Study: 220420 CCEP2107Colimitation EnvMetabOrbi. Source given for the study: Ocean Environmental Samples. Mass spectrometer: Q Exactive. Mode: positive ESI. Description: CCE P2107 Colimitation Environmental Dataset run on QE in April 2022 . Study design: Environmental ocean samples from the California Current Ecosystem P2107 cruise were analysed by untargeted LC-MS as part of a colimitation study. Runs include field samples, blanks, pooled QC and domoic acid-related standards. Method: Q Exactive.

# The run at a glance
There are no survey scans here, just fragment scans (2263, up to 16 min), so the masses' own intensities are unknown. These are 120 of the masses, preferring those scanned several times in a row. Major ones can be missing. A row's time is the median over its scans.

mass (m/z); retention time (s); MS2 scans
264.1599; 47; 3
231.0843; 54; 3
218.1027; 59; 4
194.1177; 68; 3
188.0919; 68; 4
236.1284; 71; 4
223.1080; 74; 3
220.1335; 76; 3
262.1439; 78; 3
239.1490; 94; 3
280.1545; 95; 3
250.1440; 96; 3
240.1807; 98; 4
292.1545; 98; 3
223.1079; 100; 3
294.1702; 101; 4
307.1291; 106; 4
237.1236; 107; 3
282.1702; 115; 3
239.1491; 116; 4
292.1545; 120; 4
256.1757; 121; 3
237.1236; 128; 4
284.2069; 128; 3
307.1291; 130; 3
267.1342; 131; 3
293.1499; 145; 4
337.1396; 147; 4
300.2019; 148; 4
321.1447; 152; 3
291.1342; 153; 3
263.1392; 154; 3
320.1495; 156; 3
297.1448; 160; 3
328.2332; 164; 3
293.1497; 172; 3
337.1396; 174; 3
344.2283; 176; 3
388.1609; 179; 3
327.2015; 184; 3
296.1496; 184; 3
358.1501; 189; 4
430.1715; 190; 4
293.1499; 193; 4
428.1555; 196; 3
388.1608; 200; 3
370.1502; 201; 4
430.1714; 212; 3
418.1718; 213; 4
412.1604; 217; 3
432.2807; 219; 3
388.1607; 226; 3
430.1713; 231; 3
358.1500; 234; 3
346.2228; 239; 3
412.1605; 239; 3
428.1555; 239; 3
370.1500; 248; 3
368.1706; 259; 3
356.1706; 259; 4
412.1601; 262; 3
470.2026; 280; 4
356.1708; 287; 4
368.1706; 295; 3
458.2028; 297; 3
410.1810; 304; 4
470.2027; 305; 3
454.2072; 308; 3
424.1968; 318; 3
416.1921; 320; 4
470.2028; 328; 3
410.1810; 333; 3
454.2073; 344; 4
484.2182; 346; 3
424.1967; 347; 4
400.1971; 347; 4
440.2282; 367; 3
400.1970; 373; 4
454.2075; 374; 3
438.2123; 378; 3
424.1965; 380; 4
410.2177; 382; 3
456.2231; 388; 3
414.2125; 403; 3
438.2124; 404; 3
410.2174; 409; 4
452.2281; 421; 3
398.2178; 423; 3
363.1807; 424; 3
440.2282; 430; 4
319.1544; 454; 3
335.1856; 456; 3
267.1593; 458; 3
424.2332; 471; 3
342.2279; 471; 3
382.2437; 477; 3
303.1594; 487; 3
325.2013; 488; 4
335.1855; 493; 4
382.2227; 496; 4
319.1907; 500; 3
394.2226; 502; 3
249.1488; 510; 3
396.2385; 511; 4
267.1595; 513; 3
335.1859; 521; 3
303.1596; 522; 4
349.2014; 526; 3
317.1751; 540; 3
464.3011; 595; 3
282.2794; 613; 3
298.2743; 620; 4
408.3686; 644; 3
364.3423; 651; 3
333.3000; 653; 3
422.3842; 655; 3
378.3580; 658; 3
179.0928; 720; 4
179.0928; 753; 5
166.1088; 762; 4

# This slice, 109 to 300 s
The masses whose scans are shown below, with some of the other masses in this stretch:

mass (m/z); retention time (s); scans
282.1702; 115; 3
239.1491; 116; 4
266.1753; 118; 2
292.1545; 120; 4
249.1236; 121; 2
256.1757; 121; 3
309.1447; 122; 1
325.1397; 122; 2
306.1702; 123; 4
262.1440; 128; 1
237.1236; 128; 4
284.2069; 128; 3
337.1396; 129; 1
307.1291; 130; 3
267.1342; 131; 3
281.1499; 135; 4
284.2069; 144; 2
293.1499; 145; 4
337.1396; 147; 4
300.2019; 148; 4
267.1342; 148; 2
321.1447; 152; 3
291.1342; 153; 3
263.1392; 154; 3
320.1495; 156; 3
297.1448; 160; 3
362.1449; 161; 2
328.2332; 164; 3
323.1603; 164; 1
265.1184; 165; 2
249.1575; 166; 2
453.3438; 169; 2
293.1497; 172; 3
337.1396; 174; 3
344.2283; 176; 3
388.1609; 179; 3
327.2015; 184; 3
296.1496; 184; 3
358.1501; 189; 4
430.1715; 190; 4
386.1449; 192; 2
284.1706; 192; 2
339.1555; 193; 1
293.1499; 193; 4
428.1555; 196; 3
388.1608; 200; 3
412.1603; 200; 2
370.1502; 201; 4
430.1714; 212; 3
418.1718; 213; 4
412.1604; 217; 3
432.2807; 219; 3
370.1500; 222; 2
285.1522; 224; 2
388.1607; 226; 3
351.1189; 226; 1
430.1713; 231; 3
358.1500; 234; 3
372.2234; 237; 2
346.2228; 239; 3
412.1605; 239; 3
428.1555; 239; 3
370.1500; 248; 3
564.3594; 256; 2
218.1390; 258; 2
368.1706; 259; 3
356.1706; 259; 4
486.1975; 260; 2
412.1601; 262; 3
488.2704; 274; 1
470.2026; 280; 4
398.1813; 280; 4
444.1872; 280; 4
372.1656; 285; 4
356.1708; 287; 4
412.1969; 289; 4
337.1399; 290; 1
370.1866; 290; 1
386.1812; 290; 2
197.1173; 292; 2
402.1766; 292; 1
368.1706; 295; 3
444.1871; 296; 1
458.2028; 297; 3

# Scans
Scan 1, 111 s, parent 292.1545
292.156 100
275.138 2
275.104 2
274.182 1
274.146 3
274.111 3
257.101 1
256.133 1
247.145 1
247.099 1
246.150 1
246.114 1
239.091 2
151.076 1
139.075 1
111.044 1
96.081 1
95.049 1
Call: Ion formula probably C16H22NO4+.
Annotated peaks: 95.049 C6H7O+; 96.081 C6H10N+; 111.044 C6H7O2+; 139.075 C8H11O2+; 151.076 C9H11O2+; 246.114 C14H16NO3+ (loss of C2H6O); 246.150 C15H20NO2+ (loss of CH2O2); 256.133 C16H18NO2+ (loss of 2 H2O); 292.156 C16H22NO4+ precursor

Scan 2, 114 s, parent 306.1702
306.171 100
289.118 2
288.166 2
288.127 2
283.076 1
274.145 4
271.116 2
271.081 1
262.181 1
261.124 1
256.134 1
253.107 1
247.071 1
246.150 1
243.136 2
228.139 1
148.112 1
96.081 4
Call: C17H24NO4+; most likely C17H23NO4 as [M+H]+. No structure assigned.
Annotated peaks: 96.081 C6H10N+; 148.112 C10H14N+; 228.139 C15H18NO+ (loss of C2H6O3); 256.134 C16H18NO2+; 262.181 C16H24NO2+ (loss of CO2); 274.145 C16H20NO3+ (loss of CH4O); 306.171 C17H24NO4+ precursor
Candidates for C17H23NO4 [M+H]+, with the chance of each: COC1CC=C2CCN3CCCC4(O)COC(=O)C=C4C23C1, p=18%; something else, p=82%

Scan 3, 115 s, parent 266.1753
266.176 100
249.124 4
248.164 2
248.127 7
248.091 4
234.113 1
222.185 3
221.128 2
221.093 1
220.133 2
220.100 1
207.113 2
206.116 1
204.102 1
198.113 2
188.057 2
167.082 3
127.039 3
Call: The ion is C15H24NO3+. This scan alone may not settle the call.

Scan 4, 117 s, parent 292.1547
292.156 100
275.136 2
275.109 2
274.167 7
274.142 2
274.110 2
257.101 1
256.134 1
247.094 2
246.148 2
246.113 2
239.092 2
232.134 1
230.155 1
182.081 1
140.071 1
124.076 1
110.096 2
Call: C16H22NO4+; most likely C16H21NO4 as [M+H]+. No structure assigned.
Annotated peaks: 110.096 C7H12N+; 124.076 C7H10NO+; 140.071 C7H10NO2+; 182.081 C9H12NO3+; 230.155 C15H20NO+ (loss of CH2O3); 232.134 C14H18NO2+ (loss of C2H4O2); 246.113 C14H16NO3+ (loss of C2H6O); 256.134 C16H18NO2+ (loss of 2 H2O); 292.156 C16H22NO4+ precursor
Candidates for C16H21NO4 [M+H]+, with the chance of each: 4-cyano-4-(3,4-dimethoxyphenyl)-5-methylhexanoic acid, COc1ccc(C(C#N)(CCC(=O)O)C(C)C)cc1OC, p=15%; something else, p=85%

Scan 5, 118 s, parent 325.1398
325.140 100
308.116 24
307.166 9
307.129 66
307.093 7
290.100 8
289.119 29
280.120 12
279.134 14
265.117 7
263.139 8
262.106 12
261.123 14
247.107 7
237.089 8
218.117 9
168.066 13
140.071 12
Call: C15H21N2O6+; most likely C15H20N2O6 as [M+H]+. No structure assigned.
Annotated peaks: 140.071 C7H10NO2+; 168.066 C8H10NO3+; 218.117 C13H16NO2+; 261.123 C14H17N2O3+ (loss of CH2O2 + H2O); 263.139 C14H19N2O3+ (loss of CH2O3); 279.134 C14H19N2O4+ (loss of CH2O2); 289.119 C15H17N2O4+ (loss of 2 H2O); 307.129 C15H19N2O5+ (loss of H2O); 325.140 C15H21N2O6+ precursor

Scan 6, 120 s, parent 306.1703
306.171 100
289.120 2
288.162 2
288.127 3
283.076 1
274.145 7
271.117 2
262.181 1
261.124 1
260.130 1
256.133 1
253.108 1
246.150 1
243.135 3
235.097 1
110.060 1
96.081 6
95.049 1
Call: C17H24NO4+; most likely C17H23NO4 as [M+H]+. No structure assigned.
Annotated peaks: 95.049 C6H7O+; 96.081 C6H10N+; 110.060 C6H8NO+; 235.097 C13H15O4+ (loss of C4H9N); 246.150 C15H20NO2+ (loss of C2H4O2); 256.133 C16H18NO2+; 262.181 C16H24NO2+ (loss of CO2); 274.145 C16H20NO3+ (loss of CH4O); 306.171 C17H24NO4+ precursor
Candidates for C17H23NO4 [M+H]+, with the chance of each: COC1CC=C2CCN3CCCC4(O)COC(=O)C=C4C23C1, p=18%; something else, p=82%

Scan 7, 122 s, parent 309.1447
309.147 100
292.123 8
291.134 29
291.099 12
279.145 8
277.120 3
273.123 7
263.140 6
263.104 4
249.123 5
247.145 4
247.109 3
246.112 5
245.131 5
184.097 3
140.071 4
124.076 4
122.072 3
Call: Mass differences fit H2O to 291.134, 2 H2O to 273.123, CH2O2 to 263.140, C2H4O2 to 249.123. By mass alone: 140.071 C7H10NO2+, 124.076 C7H10NO+, 122.072 C6H8N3+.

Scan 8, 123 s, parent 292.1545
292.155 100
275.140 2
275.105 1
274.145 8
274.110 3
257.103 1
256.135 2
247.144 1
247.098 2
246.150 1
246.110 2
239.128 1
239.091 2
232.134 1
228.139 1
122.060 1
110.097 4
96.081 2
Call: C16H22NO4+; most likely C16H21NO4 as [M+H]+. No structure assigned.
Annotated peaks: 96.081 C6H10N+; 110.097 C7H12N+; 122.060 C7H8NO+; 228.139 C15H18NO+ (loss of CH2O2 + H2O); 232.134 C14H18NO2+ (loss of C2H4O2); 239.128 C13H19O4+ (loss of C3H3N); 246.150 C15H20NO2+ (loss of CH2O2); 274.145 C16H20NO3+ (loss of H2O); 292.155 C16H22NO4+ precursor

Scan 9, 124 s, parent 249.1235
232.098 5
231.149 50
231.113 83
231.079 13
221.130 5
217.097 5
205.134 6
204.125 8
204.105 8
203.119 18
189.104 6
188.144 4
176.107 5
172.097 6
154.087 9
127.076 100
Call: Mass differences fit H2O to 231.113, CH2O2 to 203.119. By mass alone: 154.087 C8H12NO2+, 127.076 C7H11O2+.

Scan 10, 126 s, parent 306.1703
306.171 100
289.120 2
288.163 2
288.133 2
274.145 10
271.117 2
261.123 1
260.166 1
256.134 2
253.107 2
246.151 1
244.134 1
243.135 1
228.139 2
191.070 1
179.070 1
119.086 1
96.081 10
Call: [M+H]+ of C17H23NO4; a weak lead is COC1CC=C2CCN3CCCC4(O)COC(=O)C=C4C23C1 or something close to it.
Annotated peaks: 96.081 C6H10N+; 119.086 C9H11+; 179.070 C10H11O3+; 191.070 C11H11O3+; 228.139 C15H18NO+ (loss of C2H6O3); 244.134 C15H18NO2+ (loss of C2H6O2); 256.134 C16H18NO2+; 260.166 C16H22NO2+ (loss of CH2O2); 274.145 C16H20NO3+ (loss of CH4O); 306.171 C17H24NO4+ precursor
Candidates for C17H23NO4 [M+H]+, with the chance of each: COC1CC=C2CCN3CCCC4(O)COC(=O)C=C4C23C1, p=19%; something else, p=81%

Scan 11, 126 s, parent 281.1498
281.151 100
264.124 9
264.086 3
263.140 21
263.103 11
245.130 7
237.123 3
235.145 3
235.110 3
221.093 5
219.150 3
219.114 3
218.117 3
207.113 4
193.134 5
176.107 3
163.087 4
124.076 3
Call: Ion formula probably C14H21N2O4+.
Annotated peaks: 124.076 C7H10NO+; 163.087 C9H11N2O+; 176.107 C11H14NO+; 193.134 C11H17N2O+ (loss of C3H4O3); 207.113 C11H15N2O2+ (loss of C3H6O2); 218.117 C13H16NO2+ (loss of CH5NO2); 219.150 C13H19N2O+ (loss of CH2O3); 221.093 C11H13N2O3+ (loss of C3H8O); 235.145 C13H19N2O2+ (loss of CH2O2); 237.123 C12H17N2O3+ (loss of C2H4O); 263.140 C14H19N2O3+ (loss of H2O); 264.124 C14H18NO4+ (loss of NH3); 281.151 C14H21N2O4+ precursor

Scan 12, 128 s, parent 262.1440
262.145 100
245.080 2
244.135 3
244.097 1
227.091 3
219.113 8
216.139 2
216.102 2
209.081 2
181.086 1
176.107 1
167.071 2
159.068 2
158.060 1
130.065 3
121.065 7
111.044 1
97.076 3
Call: Ion formula probably C15H20NO3+.
Annotated peaks: 111.044 C6H7O2+; 121.065 C8H9O+; 130.065 C9H8N+; 158.060 C10H8NO+; 159.068 C10H9NO+•; 167.071 C9H11O3+ (loss of C6H9N); 176.107 C11H14NO+ (loss of C4H6O2); 181.086 C10H13O3+ (loss of C5H7N); 216.102 C13H14NO2+ (loss of C2H6O); 216.139 C14H18NO+ (loss of CH2O2); 262.145 C15H20NO3+ precursor

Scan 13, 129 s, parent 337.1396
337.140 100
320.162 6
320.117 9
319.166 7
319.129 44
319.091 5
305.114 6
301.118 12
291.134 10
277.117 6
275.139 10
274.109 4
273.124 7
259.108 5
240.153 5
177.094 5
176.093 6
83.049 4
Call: C16H21N2O6+; most likely C16H20N2O6 as [M+H]+. No structure assigned.
Annotated peaks: 83.049 C5H7O+; 176.093 C7H14NO4+; 259.108 C14H15N2O3+ (loss of C2H6O3); 273.124 C15H17N2O3+ (loss of CH2O2 + H2O); 274.109 C15H16NO4+ (loss of CH5NO2); 275.139 C15H19N2O3+ (loss of CH2O3); 291.134 C15H19N2O4+ (loss of CH2O2); 301.118 C16H17N2O4+ (loss of 2 H2O); 305.114 C15H17N2O5+ (loss of CH4O); 319.129 C16H19N2O5+ (loss of H2O); 337.140 C16H21N2O6+ precursor

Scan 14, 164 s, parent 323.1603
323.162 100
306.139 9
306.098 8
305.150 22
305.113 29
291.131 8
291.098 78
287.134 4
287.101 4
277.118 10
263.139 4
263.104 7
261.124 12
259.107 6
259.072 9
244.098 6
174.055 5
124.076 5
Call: Ion formula probably C16H23N2O5+. This scan alone may not settle the call.

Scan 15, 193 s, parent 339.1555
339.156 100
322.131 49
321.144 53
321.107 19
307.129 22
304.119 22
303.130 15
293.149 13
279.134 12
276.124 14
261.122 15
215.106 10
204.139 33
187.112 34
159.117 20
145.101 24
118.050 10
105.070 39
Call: Ion formula probably C16H23N2O6+.
Annotated peaks: 105.070 C8H9+; 118.050 C4H8NO3+; 145.101 C11H13+; 159.117 C12H15+; 187.112 C13H15O+; 204.139 C13H18NO+; 215.106 C14H15O2+; 276.124 C15H18NO4+ (loss of CH5NO2); 279.134 C14H19N2O4+ (loss of C2H4O2); 293.149 C15H21N2O4+ (loss of CH2O2); 304.119 C16H18NO5+ (loss of H2O + NH3); 307.129 C15H19N2O5+ (loss of CH4O); 321.144 C16H21N2O5+ (loss of H2O); 339.156 C16H23N2O6+ precursor

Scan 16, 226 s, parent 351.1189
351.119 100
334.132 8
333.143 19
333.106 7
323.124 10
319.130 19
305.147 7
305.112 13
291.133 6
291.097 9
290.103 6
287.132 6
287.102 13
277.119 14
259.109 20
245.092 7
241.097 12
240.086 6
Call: [M+H]+ of C16H18N2O7; best candidate, uncertain: O=C(O)CCC(NC(Cc1c[nH]c2ccc(O)cc12)C(=O)O)C(=O)O.
Annotated peaks: 240.086 C11H14NO5+; 241.097 C14H13N2O2+; 245.092 C13H13N2O3+; 259.109 C14H15N2O3+ (loss of C2H4O4); 277.119 C14H17N2O4+ (loss of C2H2O3); 287.102 C15H15N2O4+ (loss of CH2O2 + H2O); 290.103 C15H16NO5+ (loss of CH3NO2); 291.097 C14H15N2O5+ (loss of C2H4O2); 305.112 C15H17N2O5+ (loss of CH2O2); 323.124 C15H19N2O6+ (loss of CO); 351.119 C16H19N2O7+ precursor
Candidates for C16H18N2O7 [M+H]+, with the chance of each: O=C(O)CCC(NC(Cc1c[nH]c2ccc(O)cc12)C(=O)O)C(=O)O, p=55%; something else, p=45%

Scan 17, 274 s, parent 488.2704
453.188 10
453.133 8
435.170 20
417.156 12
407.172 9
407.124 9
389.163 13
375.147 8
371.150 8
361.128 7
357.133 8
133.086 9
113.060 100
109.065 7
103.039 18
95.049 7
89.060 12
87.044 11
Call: Ion formula probably C20H42NO12+. The call may need more than this one scan.
Annotated peaks: 87.044 C4H7O2+; 89.060 C4H9O2+; 95.049 C6H7O+; 103.039 C4H7O3+; 109.065 C7H9O+; 113.060 C6H9O2+; 133.086 C6H13O3+

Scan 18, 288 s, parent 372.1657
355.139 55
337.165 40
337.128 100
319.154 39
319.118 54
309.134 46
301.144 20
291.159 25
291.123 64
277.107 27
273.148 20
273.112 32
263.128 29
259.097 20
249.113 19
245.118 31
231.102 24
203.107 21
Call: C17H26NO8+; most likely C17H22O8 as [M+NH4]+. No structure assigned.
Annotated peaks: 203.107 C13H15O2+; 231.102 C14H15O3+; 245.118 C15H17O3+; 249.113 C14H17O4+; 259.097 C15H15O4+; 263.128 C15H19O4+; 273.112 C16H17O4+; 277.107 C15H17O5+; 291.123 C16H19O5+; 309.134 C16H21O6+ (loss of CH5NO2); 319.118 C17H19O6+ (loss of 2 H2O + NH3); 337.128 C17H21O7+ (loss of H2O + NH3); 355.139 C17H23O8+ (loss of NH3)

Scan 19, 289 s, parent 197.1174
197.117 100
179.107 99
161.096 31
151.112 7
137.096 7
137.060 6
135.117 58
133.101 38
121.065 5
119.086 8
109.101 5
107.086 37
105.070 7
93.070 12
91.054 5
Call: Putatively Loliolide (C11H16O3, [M+H]+): CC1(C)CC(O)CC2(C)OC(=O)C=C12 Stereochemistry is not determined.
Annotated peaks: 91.054 C7H7+; 93.070 C7H9+; 105.070 C8H9+ (loss of C3H8O3); 107.086 C8H11+ (loss of C3H6O3); 109.101 C8H13+ (loss of C3H4O3); 119.086 C9H11+ (loss of C2H6O3); 121.065 C8H9O+ (loss of C3H8O2); 133.101 C10H13+ (loss of CH2O2 + H2O); 135.117 C10H15+ (loss of CH2O3); 137.060 C8H9O2+ (loss of C3H8O); 137.096 C9H13O+ (loss of C2H4O2); 151.112 C10H15O+ (loss of CH2O2); 161.096 C11H13O+ (loss of 2 H2O); 179.107 C11H15O2+ (loss of H2O); 197.117 C11H17O3+ precursor

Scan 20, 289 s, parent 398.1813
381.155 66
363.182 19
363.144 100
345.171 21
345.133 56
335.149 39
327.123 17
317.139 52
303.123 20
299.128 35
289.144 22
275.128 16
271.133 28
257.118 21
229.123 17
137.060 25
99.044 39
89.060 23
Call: C19H28NO8+; most likely C19H24O8 as [M+NH4]+. No structure assigned.
Annotated peaks: 89.060 C4H9O2+; 99.044 C5H7O2+; 137.060 C8H9O2+; 229.123 C15H17O2+; 257.118 C16H17O3+; 271.133 C17H19O3+; 275.128 C16H19O4+; 289.144 C17H21O4+; 299.128 C18H19O4+; 303.123 C17H19O5+; 317.139 C18H21O5+; 327.123 C19H19O5+; 335.149 C18H23O6+ (loss of CH5NO2); 345.133 C19H21O6+ (loss of 2 H2O + NH3); 363.144 C19H23O7+ (loss of H2O + NH3); 381.155 C19H25O8+ (loss of NH3)

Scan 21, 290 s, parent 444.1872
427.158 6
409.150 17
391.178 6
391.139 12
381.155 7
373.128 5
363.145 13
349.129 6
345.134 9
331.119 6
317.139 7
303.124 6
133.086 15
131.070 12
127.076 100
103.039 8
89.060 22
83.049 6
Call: C20H30NO10+; most likely C20H26O10 as [M+NH4]+. No structure assigned.
Annotated peaks: 83.049 C5H7O+; 89.060 C4H9O2+; 103.039 C4H7O3+; 127.076 C7H11O2+; 131.070 C6H11O3+; 133.086 C6H13O3+; 303.124 C17H19O5+; 317.139 C18H21O5+; 331.119 C18H19O6+; 345.134 C19H21O6+; 349.129 C18H21O7+; 363.145 C19H23O7+; 373.128 C20H21O7+; 381.155 C19H25O8+ (loss of CH5NO2); 391.139 C20H23O8+ (loss of 2 H2O + NH3); 409.150 C20H25O9+ (loss of H2O + NH3)

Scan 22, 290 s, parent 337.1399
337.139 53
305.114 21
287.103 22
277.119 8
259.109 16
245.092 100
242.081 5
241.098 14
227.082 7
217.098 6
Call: The ion is C16H21N2O6+.
Annotated peaks: 217.098 C12H13N2O2+; 227.082 C13H11N2O2+; 241.098 C14H13N2O2+; 242.081 C14H12NO3+; 245.092 C13H13N2O3+ (loss of C3H8O3); 259.109 C14H15N2O3+ (loss of C2H6O3); 277.119 C14H17N2O4+ (loss of C2H4O2); 287.103 C15H15N2O4+; 305.114 C15H17N2O5+ (loss of CH4O); 337.139 C16H21N2O6+ precursor

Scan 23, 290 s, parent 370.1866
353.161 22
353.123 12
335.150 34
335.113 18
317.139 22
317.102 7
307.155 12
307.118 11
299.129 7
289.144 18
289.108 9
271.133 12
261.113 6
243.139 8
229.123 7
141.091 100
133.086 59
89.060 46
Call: C18H28NO7+; most likely C18H24O7 as [M+NH4]+. No structure assigned.
Annotated peaks: 89.060 C4H9O2+; 133.086 C6H13O3+; 141.091 C8H13O2+; 229.123 C15H17O2+; 243.139 C16H19O2+; 261.113 C15H17O4+; 271.133 C17H19O3+; 289.108 C16H17O5+; 289.144 C17H21O4+; 299.129 C18H19O4+; 307.118 C16H19O6+; 307.155 C17H23O5+ (loss of CH5NO2); 317.139 C18H21O5+ (loss of 2 H2O + NH3); 335.150 C18H23O6+ (loss of H2O + NH3); 353.161 C18H25O7+ (loss of NH3)

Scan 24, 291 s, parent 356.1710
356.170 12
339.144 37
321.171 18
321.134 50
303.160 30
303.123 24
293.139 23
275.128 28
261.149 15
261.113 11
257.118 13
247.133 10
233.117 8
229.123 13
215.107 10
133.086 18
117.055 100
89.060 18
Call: C17H26NO7+; most likely C17H22O7 as [M+NH4]+. No structure assigned.
Annotated peaks: 89.060 C4H9O2+; 117.055 C5H9O3+; 133.086 C6H13O3+; 215.107 C14H15O2+; 229.123 C15H17O2+; 233.117 C14H17O3+; 247.133 C15H19O3+; 257.118 C16H17O3+; 261.113 C15H17O4+; 261.149 C16H21O3+ (loss of CH5NO4); 275.128 C16H19O4+; 293.139 C16H21O5+ (loss of CH5NO2); 303.123 C17H19O5+ (loss of 2 H2O + NH3); 321.134 C17H21O6+ (loss of H2O + NH3); 339.144 C17H23O7+ (loss of NH3); 356.170 C17H26NO7+ precursor

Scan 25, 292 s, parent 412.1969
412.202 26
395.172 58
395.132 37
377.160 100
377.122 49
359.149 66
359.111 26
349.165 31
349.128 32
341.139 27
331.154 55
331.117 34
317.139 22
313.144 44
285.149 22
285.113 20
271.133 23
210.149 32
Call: The ion is C20H30NO8+.
Annotated peaks: 210.149 C12H20NO2+; 271.133 C17H19O3+; 285.113 C17H17O4+; 285.149 C18H21O3+; 313.144 C19H21O4+; 317.139 C18H21O5+; 331.117 C18H19O6+; 331.154 C19H23O5+; 341.139 C20H21O5+; 349.128 C18H21O7+; 349.165 C19H25O6+ (loss of CH5NO2); 359.149 C20H23O6+ (loss of 2 H2O + NH3); 377.160 C20H25O7+ (loss of H2O + NH3); 395.172 C20H27O8+ (loss of NH3)

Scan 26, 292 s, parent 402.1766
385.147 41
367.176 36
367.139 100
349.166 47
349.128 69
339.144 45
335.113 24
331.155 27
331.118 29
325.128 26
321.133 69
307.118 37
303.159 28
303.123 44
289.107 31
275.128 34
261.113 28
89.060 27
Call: C18H28NO9+; most likely C18H24O9 as [M+NH4]+. No structure assigned.
Annotated peaks: 89.060 C4H9O2+; 261.113 C15H17O4+; 275.128 C16H19O4+; 289.107 C16H17O5+; 303.123 C17H19O5+; 307.118 C16H19O6+; 321.133 C17H21O6+; 325.128 C16H21O7+ (loss of C2H7NO2); 331.118 C18H19O6+; 335.113 C17H19O7+; 339.144 C17H23O7+ (loss of CH5NO2); 349.128 C18H21O7+ (loss of 2 H2O + NH3); 367.139 C18H23O8+ (loss of H2O + NH3)

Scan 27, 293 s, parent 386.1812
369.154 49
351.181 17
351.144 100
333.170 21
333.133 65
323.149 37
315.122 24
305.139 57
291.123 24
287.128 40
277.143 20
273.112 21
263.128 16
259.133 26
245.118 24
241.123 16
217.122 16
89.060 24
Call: C18H28NO8+; most likely C18H24O8 as [M+NH4]+. No structure assigned.
Annotated peaks: 89.060 C4H9O2+; 217.122 C14H17O2+; 241.123 C16H17O2+; 245.118 C15H17O3+; 259.133 C16H19O3+; 263.128 C15H19O4+; 273.112 C16H17O4+; 277.143 C16H21O4+; 287.128 C17H19O4+; 291.123 C16H19O5+; 305.139 C17H21O5+; 315.122 C18H19O5+; 323.149 C17H23O6+ (loss of CH5NO2); 333.133 C18H21O6+ (loss of 2 H2O + NH3); 351.144 C18H23O7+ (loss of H2O + NH3); 369.154 C18H25O8+ (loss of NH3)

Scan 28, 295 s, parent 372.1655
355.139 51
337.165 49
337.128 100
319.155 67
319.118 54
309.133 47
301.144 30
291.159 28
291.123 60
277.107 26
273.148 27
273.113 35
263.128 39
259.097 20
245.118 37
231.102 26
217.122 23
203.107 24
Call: C17H26NO8+; most likely C17H22O8 as [M+NH4]+. No structure assigned.
Annotated peaks: 203.107 C13H15O2+; 217.122 C14H17O2+; 231.102 C14H15O3+; 245.118 C15H17O3+; 259.097 C15H15O4+; 263.128 C15H19O4+; 273.113 C16H17O4+; 277.107 C15H17O5+; 291.123 C16H19O5+; 309.133 C16H21O6+ (loss of CH5NO2); 319.118 C17H19O6+ (loss of 2 H2O + NH3); 337.128 C17H21O7+ (loss of H2O + NH3); 355.139 C17H23O8+ (loss of NH3)

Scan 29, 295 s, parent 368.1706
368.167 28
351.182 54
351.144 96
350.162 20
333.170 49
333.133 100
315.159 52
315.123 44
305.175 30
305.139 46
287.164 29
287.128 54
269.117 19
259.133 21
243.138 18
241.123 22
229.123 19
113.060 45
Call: The ion is C18H26NO7+.
Annotated peaks: 113.060 C6H9O2+; 229.123 C15H17O2+; 241.123 C16H17O2+; 243.138 C16H19O2+; 259.133 C16H19O3+; 269.117 C17H17O3+; 287.128 C17H19O4+; 305.139 C17H21O5+ (loss of CH5NO2); 315.123 C18H19O5+ (loss of 2 H2O + NH3); 333.133 C18H21O6+ (loss of H2O + NH3); 350.162 C18H24NO6+ (loss of H2O); 351.144 C18H23O7+ (loss of NH3); 368.167 C18H26NO7+ precursor

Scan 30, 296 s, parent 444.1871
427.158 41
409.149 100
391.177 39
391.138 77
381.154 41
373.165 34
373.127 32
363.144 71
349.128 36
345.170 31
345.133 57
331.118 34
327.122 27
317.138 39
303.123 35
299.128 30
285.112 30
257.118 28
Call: C20H30NO10+; most likely C20H26O10 as [M+NH4]+. No structure assigned.
Annotated peaks: 285.112 C17H17O4+; 299.128 C18H19O4+; 303.123 C17H19O5+; 317.138 C18H21O5+; 327.122 C19H19O5+; 331.118 C18H19O6+; 345.133 C19H21O6+; 349.128 C18H21O7+; 363.144 C19H23O7+; 373.127 C20H21O7+; 381.154 C19H25O8+ (loss of CH5NO2); 391.138 C20H23O8+ (loss of 2 H2O + NH3); 409.149 C20H25O9+ (loss of H2O + NH3)

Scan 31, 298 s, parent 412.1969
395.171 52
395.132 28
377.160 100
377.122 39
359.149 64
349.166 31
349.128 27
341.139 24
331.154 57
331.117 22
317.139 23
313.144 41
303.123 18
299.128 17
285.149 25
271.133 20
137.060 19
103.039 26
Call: C20H30NO8+; most likely C20H26O8 as [M+NH4]+. No structure assigned.
Annotated peaks: 103.039 C4H7O3+; 137.060 C8H9O2+; 271.133 C17H19O3+; 285.149 C18H21O3+; 299.128 C18H19O4+; 303.123 C17H19O5+; 313.144 C19H21O4+; 317.139 C18H21O5+; 331.117 C18H19O6+; 331.154 C19H23O5+; 341.139 C20H21O5+; 349.128 C18H21O7+; 349.166 C19H25O6+ (loss of CH5NO2); 359.149 C20H23O6+ (loss of 2 H2O + NH3); 377.160 C20H25O7+ (loss of H2O + NH3); 395.171 C20H27O8+ (loss of NH3)

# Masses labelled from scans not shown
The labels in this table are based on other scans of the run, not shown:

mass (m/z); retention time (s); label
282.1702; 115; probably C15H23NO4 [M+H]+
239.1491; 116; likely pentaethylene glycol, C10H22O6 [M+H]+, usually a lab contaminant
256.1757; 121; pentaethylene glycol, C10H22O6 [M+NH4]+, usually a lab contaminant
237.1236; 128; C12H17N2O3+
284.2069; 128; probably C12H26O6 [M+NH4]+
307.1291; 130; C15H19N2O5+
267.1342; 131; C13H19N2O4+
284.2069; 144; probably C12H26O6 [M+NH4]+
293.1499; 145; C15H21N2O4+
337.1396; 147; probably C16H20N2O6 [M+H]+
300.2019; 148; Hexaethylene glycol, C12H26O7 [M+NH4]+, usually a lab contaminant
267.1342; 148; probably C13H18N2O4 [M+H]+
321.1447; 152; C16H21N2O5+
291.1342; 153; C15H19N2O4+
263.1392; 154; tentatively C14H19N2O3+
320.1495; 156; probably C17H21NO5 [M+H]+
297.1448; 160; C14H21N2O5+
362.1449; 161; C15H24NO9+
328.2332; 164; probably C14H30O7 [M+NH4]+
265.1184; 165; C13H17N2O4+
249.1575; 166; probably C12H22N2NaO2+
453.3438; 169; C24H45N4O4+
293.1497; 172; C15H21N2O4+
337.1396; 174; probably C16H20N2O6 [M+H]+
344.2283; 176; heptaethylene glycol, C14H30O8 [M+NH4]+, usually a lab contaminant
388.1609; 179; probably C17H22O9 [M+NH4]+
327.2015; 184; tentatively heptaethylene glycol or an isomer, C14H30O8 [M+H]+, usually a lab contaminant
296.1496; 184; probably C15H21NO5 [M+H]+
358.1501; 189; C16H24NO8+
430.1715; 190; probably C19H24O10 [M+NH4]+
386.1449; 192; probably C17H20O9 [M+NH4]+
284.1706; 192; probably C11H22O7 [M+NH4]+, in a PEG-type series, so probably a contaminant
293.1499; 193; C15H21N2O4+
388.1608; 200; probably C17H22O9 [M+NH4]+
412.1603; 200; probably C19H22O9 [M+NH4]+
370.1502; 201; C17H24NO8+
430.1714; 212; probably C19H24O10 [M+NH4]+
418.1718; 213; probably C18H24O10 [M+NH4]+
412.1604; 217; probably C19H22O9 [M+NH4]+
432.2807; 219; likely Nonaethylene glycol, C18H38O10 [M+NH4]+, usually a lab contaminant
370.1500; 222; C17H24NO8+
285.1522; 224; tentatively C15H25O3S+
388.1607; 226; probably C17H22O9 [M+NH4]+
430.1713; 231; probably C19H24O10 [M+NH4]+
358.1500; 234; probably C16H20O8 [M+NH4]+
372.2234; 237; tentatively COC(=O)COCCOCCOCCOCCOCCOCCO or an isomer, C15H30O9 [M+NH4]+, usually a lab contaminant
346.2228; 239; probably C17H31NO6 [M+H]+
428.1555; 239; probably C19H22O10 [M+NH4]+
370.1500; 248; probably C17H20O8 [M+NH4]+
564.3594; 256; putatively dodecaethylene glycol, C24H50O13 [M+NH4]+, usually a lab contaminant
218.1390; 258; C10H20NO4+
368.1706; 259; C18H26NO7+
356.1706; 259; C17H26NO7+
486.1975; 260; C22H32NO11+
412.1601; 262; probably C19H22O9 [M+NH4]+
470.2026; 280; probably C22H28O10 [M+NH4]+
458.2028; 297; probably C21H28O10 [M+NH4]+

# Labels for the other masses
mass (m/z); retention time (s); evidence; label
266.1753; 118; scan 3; probably C15H24NO3+
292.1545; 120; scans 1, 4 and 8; probably C16H21NO4 [M+H]+
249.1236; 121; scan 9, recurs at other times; no label (perhaps background, or a peak's tail)
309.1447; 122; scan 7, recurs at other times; no label (perhaps background, or a peak's tail)
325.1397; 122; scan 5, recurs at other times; probably C15H20N2O6 [M+H]+ (perhaps background, or a peak's tail)
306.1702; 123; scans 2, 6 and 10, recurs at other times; tentatively COC1CC=C2CCN3CCCC4(O)COC(=O)C=C4C23C1 or an isomer, C17H23NO4 [M+H]+ (perhaps background, or a peak's tail)
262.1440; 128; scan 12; tentatively C15H20NO3+
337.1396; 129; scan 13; probably C16H20N2O6 [M+H]+
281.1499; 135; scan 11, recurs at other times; tentatively C14H21N2O4+ (perhaps background, or a peak's tail)
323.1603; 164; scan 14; tentatively C16H23N2O5+
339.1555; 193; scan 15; tentatively C16H23N2O6+
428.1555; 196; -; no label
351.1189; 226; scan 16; tentatively O=C(O)CCC(NC(Cc1c[nH]c2ccc(O)cc12)C(=O)O)C(=O)O, C16H18N2O7 [M+H]+
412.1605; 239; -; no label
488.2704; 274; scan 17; tentatively C20H42NO12+
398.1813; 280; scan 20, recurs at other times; probably C19H24O8 [M+NH4]+ (perhaps background, or a peak's tail)
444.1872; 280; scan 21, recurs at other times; probably C20H26O10 [M+NH4]+ (perhaps background, or a peak's tail)
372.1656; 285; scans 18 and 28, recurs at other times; probably C17H22O8 [M+NH4]+ (perhaps background, or a peak's tail)
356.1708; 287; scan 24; probably C17H22O7 [M+NH4]+
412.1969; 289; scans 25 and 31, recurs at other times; probably C20H26O8 [M+NH4]+ (perhaps background, or a peak's tail)
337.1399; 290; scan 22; C16H21N2O6+
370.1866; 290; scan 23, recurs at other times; probably C18H24O7 [M+NH4]+ (perhaps background, or a peak's tail)
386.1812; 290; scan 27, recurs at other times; probably C18H24O8 [M+NH4]+ (perhaps background, or a peak's tail)
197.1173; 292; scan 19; putatively Loliolide, C11H16O3 [M+H]+
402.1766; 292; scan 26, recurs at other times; probably C18H24O9 [M+NH4]+ (perhaps background, or a peak's tail)
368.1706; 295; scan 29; C18H26NO7+
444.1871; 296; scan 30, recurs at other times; probably C20H26O10 [M+NH4]+ (perhaps background, or a peak's tail)